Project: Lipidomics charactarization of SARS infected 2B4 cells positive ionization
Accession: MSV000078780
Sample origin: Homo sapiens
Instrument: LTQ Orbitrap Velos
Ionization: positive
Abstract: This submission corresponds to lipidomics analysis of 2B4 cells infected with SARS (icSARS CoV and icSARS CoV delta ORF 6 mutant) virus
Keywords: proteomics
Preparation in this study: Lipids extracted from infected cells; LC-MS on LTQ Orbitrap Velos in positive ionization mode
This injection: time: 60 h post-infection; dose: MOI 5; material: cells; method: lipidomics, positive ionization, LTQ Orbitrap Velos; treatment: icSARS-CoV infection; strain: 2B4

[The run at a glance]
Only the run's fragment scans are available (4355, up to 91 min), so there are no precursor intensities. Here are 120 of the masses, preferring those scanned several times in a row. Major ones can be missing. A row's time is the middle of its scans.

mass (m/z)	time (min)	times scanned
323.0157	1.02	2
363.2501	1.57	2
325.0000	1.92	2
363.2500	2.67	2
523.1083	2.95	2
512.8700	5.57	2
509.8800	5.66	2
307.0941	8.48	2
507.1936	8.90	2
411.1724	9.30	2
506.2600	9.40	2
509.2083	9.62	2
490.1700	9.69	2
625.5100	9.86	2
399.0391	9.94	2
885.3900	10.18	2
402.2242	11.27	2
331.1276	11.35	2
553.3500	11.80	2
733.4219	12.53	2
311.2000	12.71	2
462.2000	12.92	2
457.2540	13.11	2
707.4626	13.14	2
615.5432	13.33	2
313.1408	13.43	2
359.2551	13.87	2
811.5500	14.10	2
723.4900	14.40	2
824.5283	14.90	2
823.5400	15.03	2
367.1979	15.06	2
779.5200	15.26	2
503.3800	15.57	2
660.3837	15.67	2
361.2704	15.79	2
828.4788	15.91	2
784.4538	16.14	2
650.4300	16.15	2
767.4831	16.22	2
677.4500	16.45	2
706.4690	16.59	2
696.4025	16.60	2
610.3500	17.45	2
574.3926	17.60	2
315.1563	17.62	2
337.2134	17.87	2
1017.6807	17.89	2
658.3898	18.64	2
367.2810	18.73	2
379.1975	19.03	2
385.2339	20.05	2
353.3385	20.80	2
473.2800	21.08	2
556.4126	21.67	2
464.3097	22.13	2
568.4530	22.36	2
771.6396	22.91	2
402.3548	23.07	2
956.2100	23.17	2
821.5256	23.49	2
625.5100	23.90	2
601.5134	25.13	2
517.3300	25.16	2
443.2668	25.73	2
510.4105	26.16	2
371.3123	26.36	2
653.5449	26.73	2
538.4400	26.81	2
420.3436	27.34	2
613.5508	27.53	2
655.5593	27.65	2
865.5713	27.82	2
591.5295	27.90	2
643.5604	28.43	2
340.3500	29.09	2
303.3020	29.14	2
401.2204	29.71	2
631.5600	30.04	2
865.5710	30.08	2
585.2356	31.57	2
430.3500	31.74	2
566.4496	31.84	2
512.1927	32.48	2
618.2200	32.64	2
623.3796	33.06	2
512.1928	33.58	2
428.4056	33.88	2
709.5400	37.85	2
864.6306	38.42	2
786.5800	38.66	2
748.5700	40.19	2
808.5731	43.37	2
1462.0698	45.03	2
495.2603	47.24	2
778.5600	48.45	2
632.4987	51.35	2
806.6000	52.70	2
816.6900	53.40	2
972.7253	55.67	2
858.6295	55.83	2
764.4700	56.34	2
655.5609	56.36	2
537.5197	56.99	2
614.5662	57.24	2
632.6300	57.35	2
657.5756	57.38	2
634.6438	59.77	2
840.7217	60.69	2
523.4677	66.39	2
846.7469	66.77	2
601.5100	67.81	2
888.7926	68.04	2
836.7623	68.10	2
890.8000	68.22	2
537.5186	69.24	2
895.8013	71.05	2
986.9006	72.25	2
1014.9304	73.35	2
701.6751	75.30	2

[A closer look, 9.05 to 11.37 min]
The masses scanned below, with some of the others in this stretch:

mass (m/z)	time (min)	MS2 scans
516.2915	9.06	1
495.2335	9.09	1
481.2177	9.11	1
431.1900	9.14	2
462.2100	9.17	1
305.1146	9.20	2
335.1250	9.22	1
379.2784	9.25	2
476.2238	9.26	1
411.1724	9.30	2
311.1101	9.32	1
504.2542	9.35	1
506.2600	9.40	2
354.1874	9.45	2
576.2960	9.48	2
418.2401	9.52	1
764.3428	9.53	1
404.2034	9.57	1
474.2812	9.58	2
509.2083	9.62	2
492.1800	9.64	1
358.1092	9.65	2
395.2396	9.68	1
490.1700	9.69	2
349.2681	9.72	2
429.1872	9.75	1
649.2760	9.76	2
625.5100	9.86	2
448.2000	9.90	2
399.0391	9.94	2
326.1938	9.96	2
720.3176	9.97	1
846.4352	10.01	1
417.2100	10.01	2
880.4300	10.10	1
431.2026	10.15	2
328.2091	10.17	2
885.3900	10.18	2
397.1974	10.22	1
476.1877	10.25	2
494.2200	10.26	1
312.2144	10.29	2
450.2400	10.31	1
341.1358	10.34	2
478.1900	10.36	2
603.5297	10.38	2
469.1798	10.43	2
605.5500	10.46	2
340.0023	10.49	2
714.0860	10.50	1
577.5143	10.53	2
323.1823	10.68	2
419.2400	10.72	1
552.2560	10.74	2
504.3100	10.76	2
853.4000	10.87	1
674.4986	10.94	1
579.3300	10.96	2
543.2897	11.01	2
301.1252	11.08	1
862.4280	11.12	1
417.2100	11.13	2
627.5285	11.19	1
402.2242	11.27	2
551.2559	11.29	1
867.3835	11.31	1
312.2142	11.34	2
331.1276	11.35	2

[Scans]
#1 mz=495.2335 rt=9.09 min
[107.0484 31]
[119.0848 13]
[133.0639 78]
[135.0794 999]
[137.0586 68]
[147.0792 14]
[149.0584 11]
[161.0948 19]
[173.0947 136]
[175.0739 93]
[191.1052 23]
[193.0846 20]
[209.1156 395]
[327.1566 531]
Composition C29H35O7+; not identified further. Likely class: Benzene and substituted derivatives.
Assigned peaks: 133.0639: C9H9O+; 135.0794: C9H11O+; 137.0586: C8H9O2+; 173.0947: C12H13O+; 175.0739: C11H11O2+; 209.1156: C12H17O3+; 327.1566: C20H23O4+

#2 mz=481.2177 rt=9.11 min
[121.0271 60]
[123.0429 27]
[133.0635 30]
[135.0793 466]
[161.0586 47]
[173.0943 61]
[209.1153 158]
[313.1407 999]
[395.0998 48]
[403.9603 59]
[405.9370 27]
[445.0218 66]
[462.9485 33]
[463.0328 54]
Likely formula C28H32O7 ([M+H]+, ion C28H33O7+).
Assigned peaks: 121.0271: C7H5O2+; 135.0793: C9H11O+; 161.0586: C10H9O2+; 173.0943: C12H13O+; 209.1153: C12H17O3+; 313.1407: C19H21O4+
Ranked candidates for C28H32O7 [M+H]+: CC(C)(c1ccc(OCC(O)CO)cc1)c1ccc(OCC(O)COc2ccc(C=O)cc2)cc1 (in silico) 20%; none of these 80%

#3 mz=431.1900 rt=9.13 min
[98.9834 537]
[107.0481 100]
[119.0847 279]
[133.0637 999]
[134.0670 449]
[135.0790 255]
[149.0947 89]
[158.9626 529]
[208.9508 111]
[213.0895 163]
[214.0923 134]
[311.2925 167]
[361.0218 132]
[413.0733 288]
By mass alone: 149.0947 C10H13O+, 119.0847 C9H11+, 107.0481 C7H7O+. No formula scored well. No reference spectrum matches.

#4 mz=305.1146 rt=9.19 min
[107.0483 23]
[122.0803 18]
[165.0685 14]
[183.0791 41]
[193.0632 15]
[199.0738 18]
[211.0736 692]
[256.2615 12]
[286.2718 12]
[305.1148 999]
Likely formula C20H16O3 ([M+H]+, ion C20H17O3+).
Assigned peaks: 183.0791: C13H11O+; 211.0736: C14H11O2+ (loss of C6H6O); 305.1148: C20H17O3+ (precursor)
Ranked candidates for C20H16O3 [M+H]+: 4-[2,2-bis(4-hydroxyphenyl)ethenyl]phenol, Oc1ccc(C=C(c2ccc(O)cc2)c2ccc(O)cc2)cc1 19%; Cc1cc(C(=C2C=CC(=O)C=C2)c2ccc(O)cc2)ccc1O 14%; none of these 67%

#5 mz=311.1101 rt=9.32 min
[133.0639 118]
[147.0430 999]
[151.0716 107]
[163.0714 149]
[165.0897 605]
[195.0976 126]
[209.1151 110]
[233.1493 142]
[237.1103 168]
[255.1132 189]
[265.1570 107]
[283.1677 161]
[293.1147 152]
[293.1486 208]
Likely formula C15H18O7 ([M+H]+, ion C15H19O7+).
Assigned peaks: 133.0639: C9H9O+; 147.0430: C9H7O2+; 165.0897: C10H13O2+; 209.1151: C12H17O3+; 237.1103: C13H17O4+ (loss of C2H2O3)

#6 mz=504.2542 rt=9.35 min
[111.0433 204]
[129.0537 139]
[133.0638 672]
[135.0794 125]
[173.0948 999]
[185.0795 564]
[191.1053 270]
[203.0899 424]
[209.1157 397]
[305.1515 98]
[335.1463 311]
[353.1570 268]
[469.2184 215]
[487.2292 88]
Likely formula C27H34O8 ([M+NH4]+, ion C27H38NO8+).
Assigned peaks: 111.0433: C6H7O2+; 129.0537: C6H9O3+; 133.0638: C9H9O+; 135.0794: C9H11O+; 173.0948: C12H13O+; 185.0795: C9H13O4+; 191.1053: C12H15O2+; 203.0899: C9H15O5+; 209.1157: C12H17O3+; 335.1463: C18H23O6+; 353.1570: C18H25O7+; 469.2184: C27H33O7+ (loss of H2O + NH3); 487.2292: C27H35O8+ (loss of NH3)
Ranked candidates for C27H34O8 [M+NH4]+: CC(C)(c1ccc(OCC(O)COC(=O)CCCCC(=O)O)cc1)c1ccc(OCC2CO2)cc1 (in silico) 18%; none of these 82%

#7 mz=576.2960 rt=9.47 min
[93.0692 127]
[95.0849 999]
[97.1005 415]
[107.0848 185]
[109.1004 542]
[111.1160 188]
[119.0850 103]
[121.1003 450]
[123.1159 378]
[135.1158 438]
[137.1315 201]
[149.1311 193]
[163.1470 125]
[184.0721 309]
Ranked ion formulas (unconfirmed): C27H46NO12+ 0.84. If right, neutral C27H42O12, [M+NH4]+. Assuming C27H46NO12+: assigned product ions: 163.1470 C12H19+, 149.1311 C11H17+, 137.1315 C10H17+, 135.1158 C10H15+, 123.1159 C9H15+, 121.1003 C9H13+, 119.0850 C9H11+, 111.1160 C8H15+, 109.1004 C8H13+, 107.0848 C8H11+, 97.1005 C7H13+, 95.0849 C7H11+, 93.0692 C7H9+. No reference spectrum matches.

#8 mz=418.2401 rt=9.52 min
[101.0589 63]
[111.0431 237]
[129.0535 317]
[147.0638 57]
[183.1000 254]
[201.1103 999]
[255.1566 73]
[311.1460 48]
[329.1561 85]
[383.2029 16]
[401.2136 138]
Composition C20H36NO8+; not identified further.
Assigned peaks: 101.0589: C5H9O2+; 111.0431: C6H7O2+; 129.0535: C6H9O3+; 147.0638: C6H11O4+; 183.1000: C10H15O3+; 201.1103: C10H17O4+; 255.1566: C14H23O4+; 329.1561: C16H25O7+ (loss of C4H11NO); 401.2136: C20H33O8+ (loss of NH3)

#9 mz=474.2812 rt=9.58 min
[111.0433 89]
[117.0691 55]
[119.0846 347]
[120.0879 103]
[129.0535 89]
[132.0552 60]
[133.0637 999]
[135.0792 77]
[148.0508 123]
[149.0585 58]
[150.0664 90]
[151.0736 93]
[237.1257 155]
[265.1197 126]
By mass alone: 135.0792 C9H11O+, 129.0535 C6H9O3+, 119.0846 C9H11+, 117.0691 C9H9+, 111.0433 C6H7O2+. No formula scored well. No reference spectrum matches.

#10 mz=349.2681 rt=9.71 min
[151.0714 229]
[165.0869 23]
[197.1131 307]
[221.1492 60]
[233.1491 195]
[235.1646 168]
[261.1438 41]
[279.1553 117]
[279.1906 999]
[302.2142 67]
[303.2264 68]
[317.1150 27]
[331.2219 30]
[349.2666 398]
No formula scored well. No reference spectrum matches.

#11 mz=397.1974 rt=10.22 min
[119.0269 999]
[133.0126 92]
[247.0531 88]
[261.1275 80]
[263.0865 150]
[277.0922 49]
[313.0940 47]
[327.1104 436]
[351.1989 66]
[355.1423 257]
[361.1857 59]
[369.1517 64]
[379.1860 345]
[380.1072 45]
Best ion formula, uncertain: C24H29O5+. Much of the strong signal is not assigned to this ion.

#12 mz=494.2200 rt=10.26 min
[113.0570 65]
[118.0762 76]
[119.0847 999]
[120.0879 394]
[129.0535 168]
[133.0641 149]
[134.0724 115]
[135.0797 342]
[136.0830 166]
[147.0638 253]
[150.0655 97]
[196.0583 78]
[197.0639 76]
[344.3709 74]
By mass alone: 135.0797 C9H11O+, 129.0535 C6H9O3+, 119.0847 C9H11+. No formula scored well. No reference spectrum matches.

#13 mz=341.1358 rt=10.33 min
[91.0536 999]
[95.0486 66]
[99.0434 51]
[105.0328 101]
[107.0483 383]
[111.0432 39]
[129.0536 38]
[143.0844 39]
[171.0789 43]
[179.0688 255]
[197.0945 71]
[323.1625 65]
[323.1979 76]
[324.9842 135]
Likely formula C20H20O5 ([M+H]+, ion C20H21O5+).
Assigned peaks: 91.0536: C7H7+; 95.0486: C6H7O+; 99.0434: C5H7O2+; 105.0328: C7H5O+; 107.0483: C7H7O+; 171.0789: C12H11O+; 179.0688: C10H11O3+; 197.0945: C14H13O+

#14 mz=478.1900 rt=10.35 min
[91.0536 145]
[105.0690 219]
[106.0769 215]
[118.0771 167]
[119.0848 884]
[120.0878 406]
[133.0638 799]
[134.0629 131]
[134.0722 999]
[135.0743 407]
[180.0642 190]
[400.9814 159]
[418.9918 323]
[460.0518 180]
By mass alone: 119.0848 C9H11+, 105.0690 C8H9+, 91.0536 C7H7+. No formula scored well. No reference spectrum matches.

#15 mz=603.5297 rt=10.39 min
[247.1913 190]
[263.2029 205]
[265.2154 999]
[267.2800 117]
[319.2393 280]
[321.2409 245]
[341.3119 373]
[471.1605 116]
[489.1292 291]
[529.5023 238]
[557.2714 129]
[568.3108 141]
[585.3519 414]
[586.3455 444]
Best ion formula, uncertain: C39H71O4+.

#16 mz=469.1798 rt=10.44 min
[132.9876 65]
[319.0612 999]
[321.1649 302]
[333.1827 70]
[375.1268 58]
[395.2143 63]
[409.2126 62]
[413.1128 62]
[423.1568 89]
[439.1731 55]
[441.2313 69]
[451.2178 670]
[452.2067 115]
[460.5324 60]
Best ion formula, uncertain: C24H30NaO8+. This scan alone may not settle the call. Much of the strong signal is not assigned to this ion.

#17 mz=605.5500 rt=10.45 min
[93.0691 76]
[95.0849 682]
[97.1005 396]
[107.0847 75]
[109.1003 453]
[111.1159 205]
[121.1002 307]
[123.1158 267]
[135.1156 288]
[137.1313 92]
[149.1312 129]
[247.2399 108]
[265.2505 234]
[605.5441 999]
By mass alone: 149.1312 C11H17+, 137.1313 C10H17+, 135.1156 C10H15+, 123.1158 C9H15+, 121.1002 C9H13+, 111.1159 C8H15+, 109.1003 C8H13+, 107.0847 C8H11+, 97.1005 C7H13+, 95.0849 C7H11+, 93.0691 C7H9+. No formula scored well. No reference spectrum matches.

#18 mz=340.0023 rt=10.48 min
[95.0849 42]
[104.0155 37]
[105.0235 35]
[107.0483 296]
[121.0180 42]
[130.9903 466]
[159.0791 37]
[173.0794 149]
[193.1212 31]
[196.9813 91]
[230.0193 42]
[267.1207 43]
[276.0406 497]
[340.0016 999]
By mass alone: 107.0483 C7H7O+, 95.0849 C7H11+. No formula scored well. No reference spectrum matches.

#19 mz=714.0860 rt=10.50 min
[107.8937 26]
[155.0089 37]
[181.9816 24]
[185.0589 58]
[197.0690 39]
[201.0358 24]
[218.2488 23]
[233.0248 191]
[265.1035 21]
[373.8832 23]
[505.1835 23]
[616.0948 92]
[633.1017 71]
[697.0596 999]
Likely formula C36H24O9S3 ([M+NH4]+, ion C36H28NO9S3+).
Assigned peaks: 185.0589: C12H9O2+; 233.0248: C12H9O3S+; 697.0596: C36H25O9S3+ (loss of NH3)

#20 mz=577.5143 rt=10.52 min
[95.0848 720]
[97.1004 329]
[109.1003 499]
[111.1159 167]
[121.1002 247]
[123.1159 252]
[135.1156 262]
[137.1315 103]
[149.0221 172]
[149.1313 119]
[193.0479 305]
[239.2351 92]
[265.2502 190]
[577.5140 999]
Composition C37H69O4+; not identified further.
Assigned peaks: 95.0848: C7H11+; 97.1004: C7H13+; 109.1003: C8H13+; 111.1159: C8H15+; 121.1002: C9H13+; 123.1159: C9H15+; 135.1156: C10H15+; 137.1315: C10H17+; 149.1313: C11H17+; 239.2351: C16H31O+; 265.2502: C18H33O+; 577.5140: C37H69O4+ (precursor)

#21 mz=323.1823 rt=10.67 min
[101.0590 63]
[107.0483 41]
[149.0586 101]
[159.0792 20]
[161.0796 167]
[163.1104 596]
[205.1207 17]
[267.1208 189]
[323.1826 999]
Best ion formula, uncertain: C18H27O5+.
Assigned peaks: 101.0590: C5H9O2+; 107.0483: C7H7O+; 149.0586: C9H9O2+; 161.0796: C7H13O4+; 163.1104: C11H15O+; 267.1208: C14H19O5+ (loss of C4H8); 323.1826: C18H27O5+ (precursor)
Ranked candidates for C18H26O5 [M+H]+: CC(C)(C)c1cc(CCC(=O)OCC2(CO)COC2)ccc1O (in silico) 14%; none of these 86%

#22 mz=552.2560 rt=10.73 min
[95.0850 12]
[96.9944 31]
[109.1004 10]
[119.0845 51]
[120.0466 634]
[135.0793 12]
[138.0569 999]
By mass alone: 119.0845 C9H11+. Ranked ion formulas (unconfirmed): C28H42NO8S+ 0.18. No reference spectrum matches.

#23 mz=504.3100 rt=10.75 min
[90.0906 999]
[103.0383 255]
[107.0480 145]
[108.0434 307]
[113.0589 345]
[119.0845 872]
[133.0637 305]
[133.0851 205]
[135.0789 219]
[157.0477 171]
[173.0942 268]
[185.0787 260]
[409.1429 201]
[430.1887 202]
Ranked ion formulas (unconfirmed): C29H46NO4S+ 0.55; C23H47NNaO9+ 0.10. Assuming C29H46NO4S+: assigned ions: 185.0787 C9H13O4+, 173.0942 C12H13O+, 157.0477 C7H9O4+, 135.0789 C9H11O+, 133.0637 C9H9O+, 119.0845 C9H11+, 113.0589 C6H9O2+, 108.0434 C6H6NO+, 107.0480 C7H7O+, 103.0383 C4H7O3+, 90.0906 C4H12NO+. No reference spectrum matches.

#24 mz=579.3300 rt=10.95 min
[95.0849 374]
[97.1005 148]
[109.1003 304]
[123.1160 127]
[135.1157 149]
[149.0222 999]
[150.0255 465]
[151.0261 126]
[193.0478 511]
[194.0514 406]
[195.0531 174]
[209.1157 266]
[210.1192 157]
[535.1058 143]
By mass alone: 135.1157 C10H15+, 123.1160 C9H15+, 109.1003 C8H13+, 97.1005 C7H13+, 95.0849 C7H11+. No formula scored well. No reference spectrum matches.

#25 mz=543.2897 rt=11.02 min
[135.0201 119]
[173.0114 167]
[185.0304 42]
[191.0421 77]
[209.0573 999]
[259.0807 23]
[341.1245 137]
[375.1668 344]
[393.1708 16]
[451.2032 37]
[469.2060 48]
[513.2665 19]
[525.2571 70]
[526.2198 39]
Best ion formula, uncertain: C31H43O8+. This scan alone may not settle the call.
Assigned peaks: 209.0573: C14H9O2+

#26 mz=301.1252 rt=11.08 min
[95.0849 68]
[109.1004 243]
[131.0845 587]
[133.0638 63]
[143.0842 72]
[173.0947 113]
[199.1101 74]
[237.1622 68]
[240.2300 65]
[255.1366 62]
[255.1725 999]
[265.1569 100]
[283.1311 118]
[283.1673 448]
By mass alone: 143.0842 C11H11+, 131.0845 C10H11+, 109.1004 C8H13+, 95.0849 C7H11+. No formula scored well. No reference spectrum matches.

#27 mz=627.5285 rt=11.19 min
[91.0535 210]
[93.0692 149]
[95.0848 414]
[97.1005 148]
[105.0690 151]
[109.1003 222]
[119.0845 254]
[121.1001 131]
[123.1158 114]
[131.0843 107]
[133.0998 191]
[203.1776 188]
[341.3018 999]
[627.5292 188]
Likely formula C41H72O5 ([M+H-H2O]+, ion C41H71O4+). Likely class: Glycerolipids.
Assigned peaks: 91.0535: C7H7+; 93.0692: C7H9+; 95.0848: C7H11+; 97.1005: C7H13+; 105.0690: C8H9+; 109.1003: C8H13+; 119.0845: C9H11+; 121.1001: C9H13+; 123.1158: C9H15+; 131.0843: C10H11+; 133.0998: C10H13+; 203.1776: C15H23+; 341.3018: C21H41O3+; 627.5292: C41H71O4+ (precursor)

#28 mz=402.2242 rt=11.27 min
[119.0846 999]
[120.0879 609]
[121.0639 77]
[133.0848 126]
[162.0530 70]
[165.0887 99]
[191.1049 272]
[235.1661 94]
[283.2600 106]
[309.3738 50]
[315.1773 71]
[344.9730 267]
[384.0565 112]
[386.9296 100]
Likely formula C23H28O5 ([M+NH4]+, ion C23H32NO5+).
Assigned peaks: 119.0846: C9H11+; 121.0639: C8H9O+; 162.0530: C9H8NO2+; 191.1049: C12H15O2+

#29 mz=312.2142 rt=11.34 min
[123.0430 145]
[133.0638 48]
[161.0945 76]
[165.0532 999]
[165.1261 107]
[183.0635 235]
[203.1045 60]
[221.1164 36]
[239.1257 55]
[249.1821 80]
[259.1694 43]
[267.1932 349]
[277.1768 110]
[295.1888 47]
Likely formula C17H26O4 ([M+NH4]+, ion C17H30NO4+).
Assigned peaks: 123.0430: C7H7O2+; 133.0638: C9H9O+; 161.0945: C11H13O+; 165.0532: C9H9O3+; 165.1261: C11H17O+; 183.0635: C9H11O4+; 239.1257: C13H19O4+ (loss of C4H11N); 249.1821: C16H25O2+ (loss of CH5NO2); 267.1932: C16H27O3+ (loss of CH3NO); 277.1768: C17H25O3+ (loss of H2O + NH3); 295.1888: C17H27O4+ (loss of NH3)

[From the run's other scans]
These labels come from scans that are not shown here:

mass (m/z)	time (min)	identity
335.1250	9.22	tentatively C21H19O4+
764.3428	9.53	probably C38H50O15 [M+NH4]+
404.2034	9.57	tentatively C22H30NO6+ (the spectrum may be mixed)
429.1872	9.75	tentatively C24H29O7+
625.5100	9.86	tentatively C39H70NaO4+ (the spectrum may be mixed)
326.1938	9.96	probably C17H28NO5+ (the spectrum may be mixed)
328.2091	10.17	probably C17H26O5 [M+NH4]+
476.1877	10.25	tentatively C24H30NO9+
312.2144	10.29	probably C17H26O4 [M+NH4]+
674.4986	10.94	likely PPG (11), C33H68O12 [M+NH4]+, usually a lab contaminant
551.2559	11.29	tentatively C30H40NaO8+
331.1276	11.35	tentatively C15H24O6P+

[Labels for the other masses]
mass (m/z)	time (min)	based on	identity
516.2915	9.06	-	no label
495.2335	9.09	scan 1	C29H35O7+
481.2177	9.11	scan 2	probably C28H32O7 [M+H]+
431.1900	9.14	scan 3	no label
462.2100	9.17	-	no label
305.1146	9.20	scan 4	probably C20H16O3 [M+H]+
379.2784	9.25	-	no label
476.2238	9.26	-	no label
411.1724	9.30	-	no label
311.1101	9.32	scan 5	probably C15H18O7 [M+H]+
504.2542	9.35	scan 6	probably C27H34O8 [M+NH4]+
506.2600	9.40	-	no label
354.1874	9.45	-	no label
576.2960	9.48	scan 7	no label
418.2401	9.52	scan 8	C20H36NO8+
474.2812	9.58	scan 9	no label
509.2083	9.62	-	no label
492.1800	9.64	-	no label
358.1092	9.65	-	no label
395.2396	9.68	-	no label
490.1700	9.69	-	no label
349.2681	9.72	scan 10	no label
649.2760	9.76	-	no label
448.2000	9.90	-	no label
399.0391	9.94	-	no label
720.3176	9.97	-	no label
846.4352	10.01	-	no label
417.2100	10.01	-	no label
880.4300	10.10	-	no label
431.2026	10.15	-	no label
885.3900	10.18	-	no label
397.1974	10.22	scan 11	tentatively C24H29O5+ (the spectrum may be mixed)
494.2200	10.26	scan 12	no label
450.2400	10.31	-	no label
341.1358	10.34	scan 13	probably C20H20O5 [M+H]+
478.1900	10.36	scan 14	no label
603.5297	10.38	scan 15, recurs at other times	tentatively C39H71O4+ (perhaps background, or a peak's tail)
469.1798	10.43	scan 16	tentatively C24H30NaO8+ (the spectrum may be mixed)
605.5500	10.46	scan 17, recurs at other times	no label (perhaps background, or a peak's tail)
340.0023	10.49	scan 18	no label
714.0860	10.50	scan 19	probably C36H24O9S3 [M+NH4]+
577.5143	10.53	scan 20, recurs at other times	C37H69O4+ (perhaps background, or a peak's tail)
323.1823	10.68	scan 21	tentatively C18H27O5+
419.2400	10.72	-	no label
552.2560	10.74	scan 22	no label
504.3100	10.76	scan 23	no label
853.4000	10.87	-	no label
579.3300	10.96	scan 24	no label
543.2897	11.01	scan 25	tentatively C31H43O8+
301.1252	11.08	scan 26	no label
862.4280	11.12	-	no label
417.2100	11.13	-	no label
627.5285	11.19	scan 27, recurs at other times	probably C41H72O5 [M+H-H2O]+ (perhaps background, or a peak's tail)
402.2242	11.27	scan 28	probably C23H28O5 [M+NH4]+
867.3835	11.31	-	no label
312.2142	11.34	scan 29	probably C17H26O4 [M+NH4]+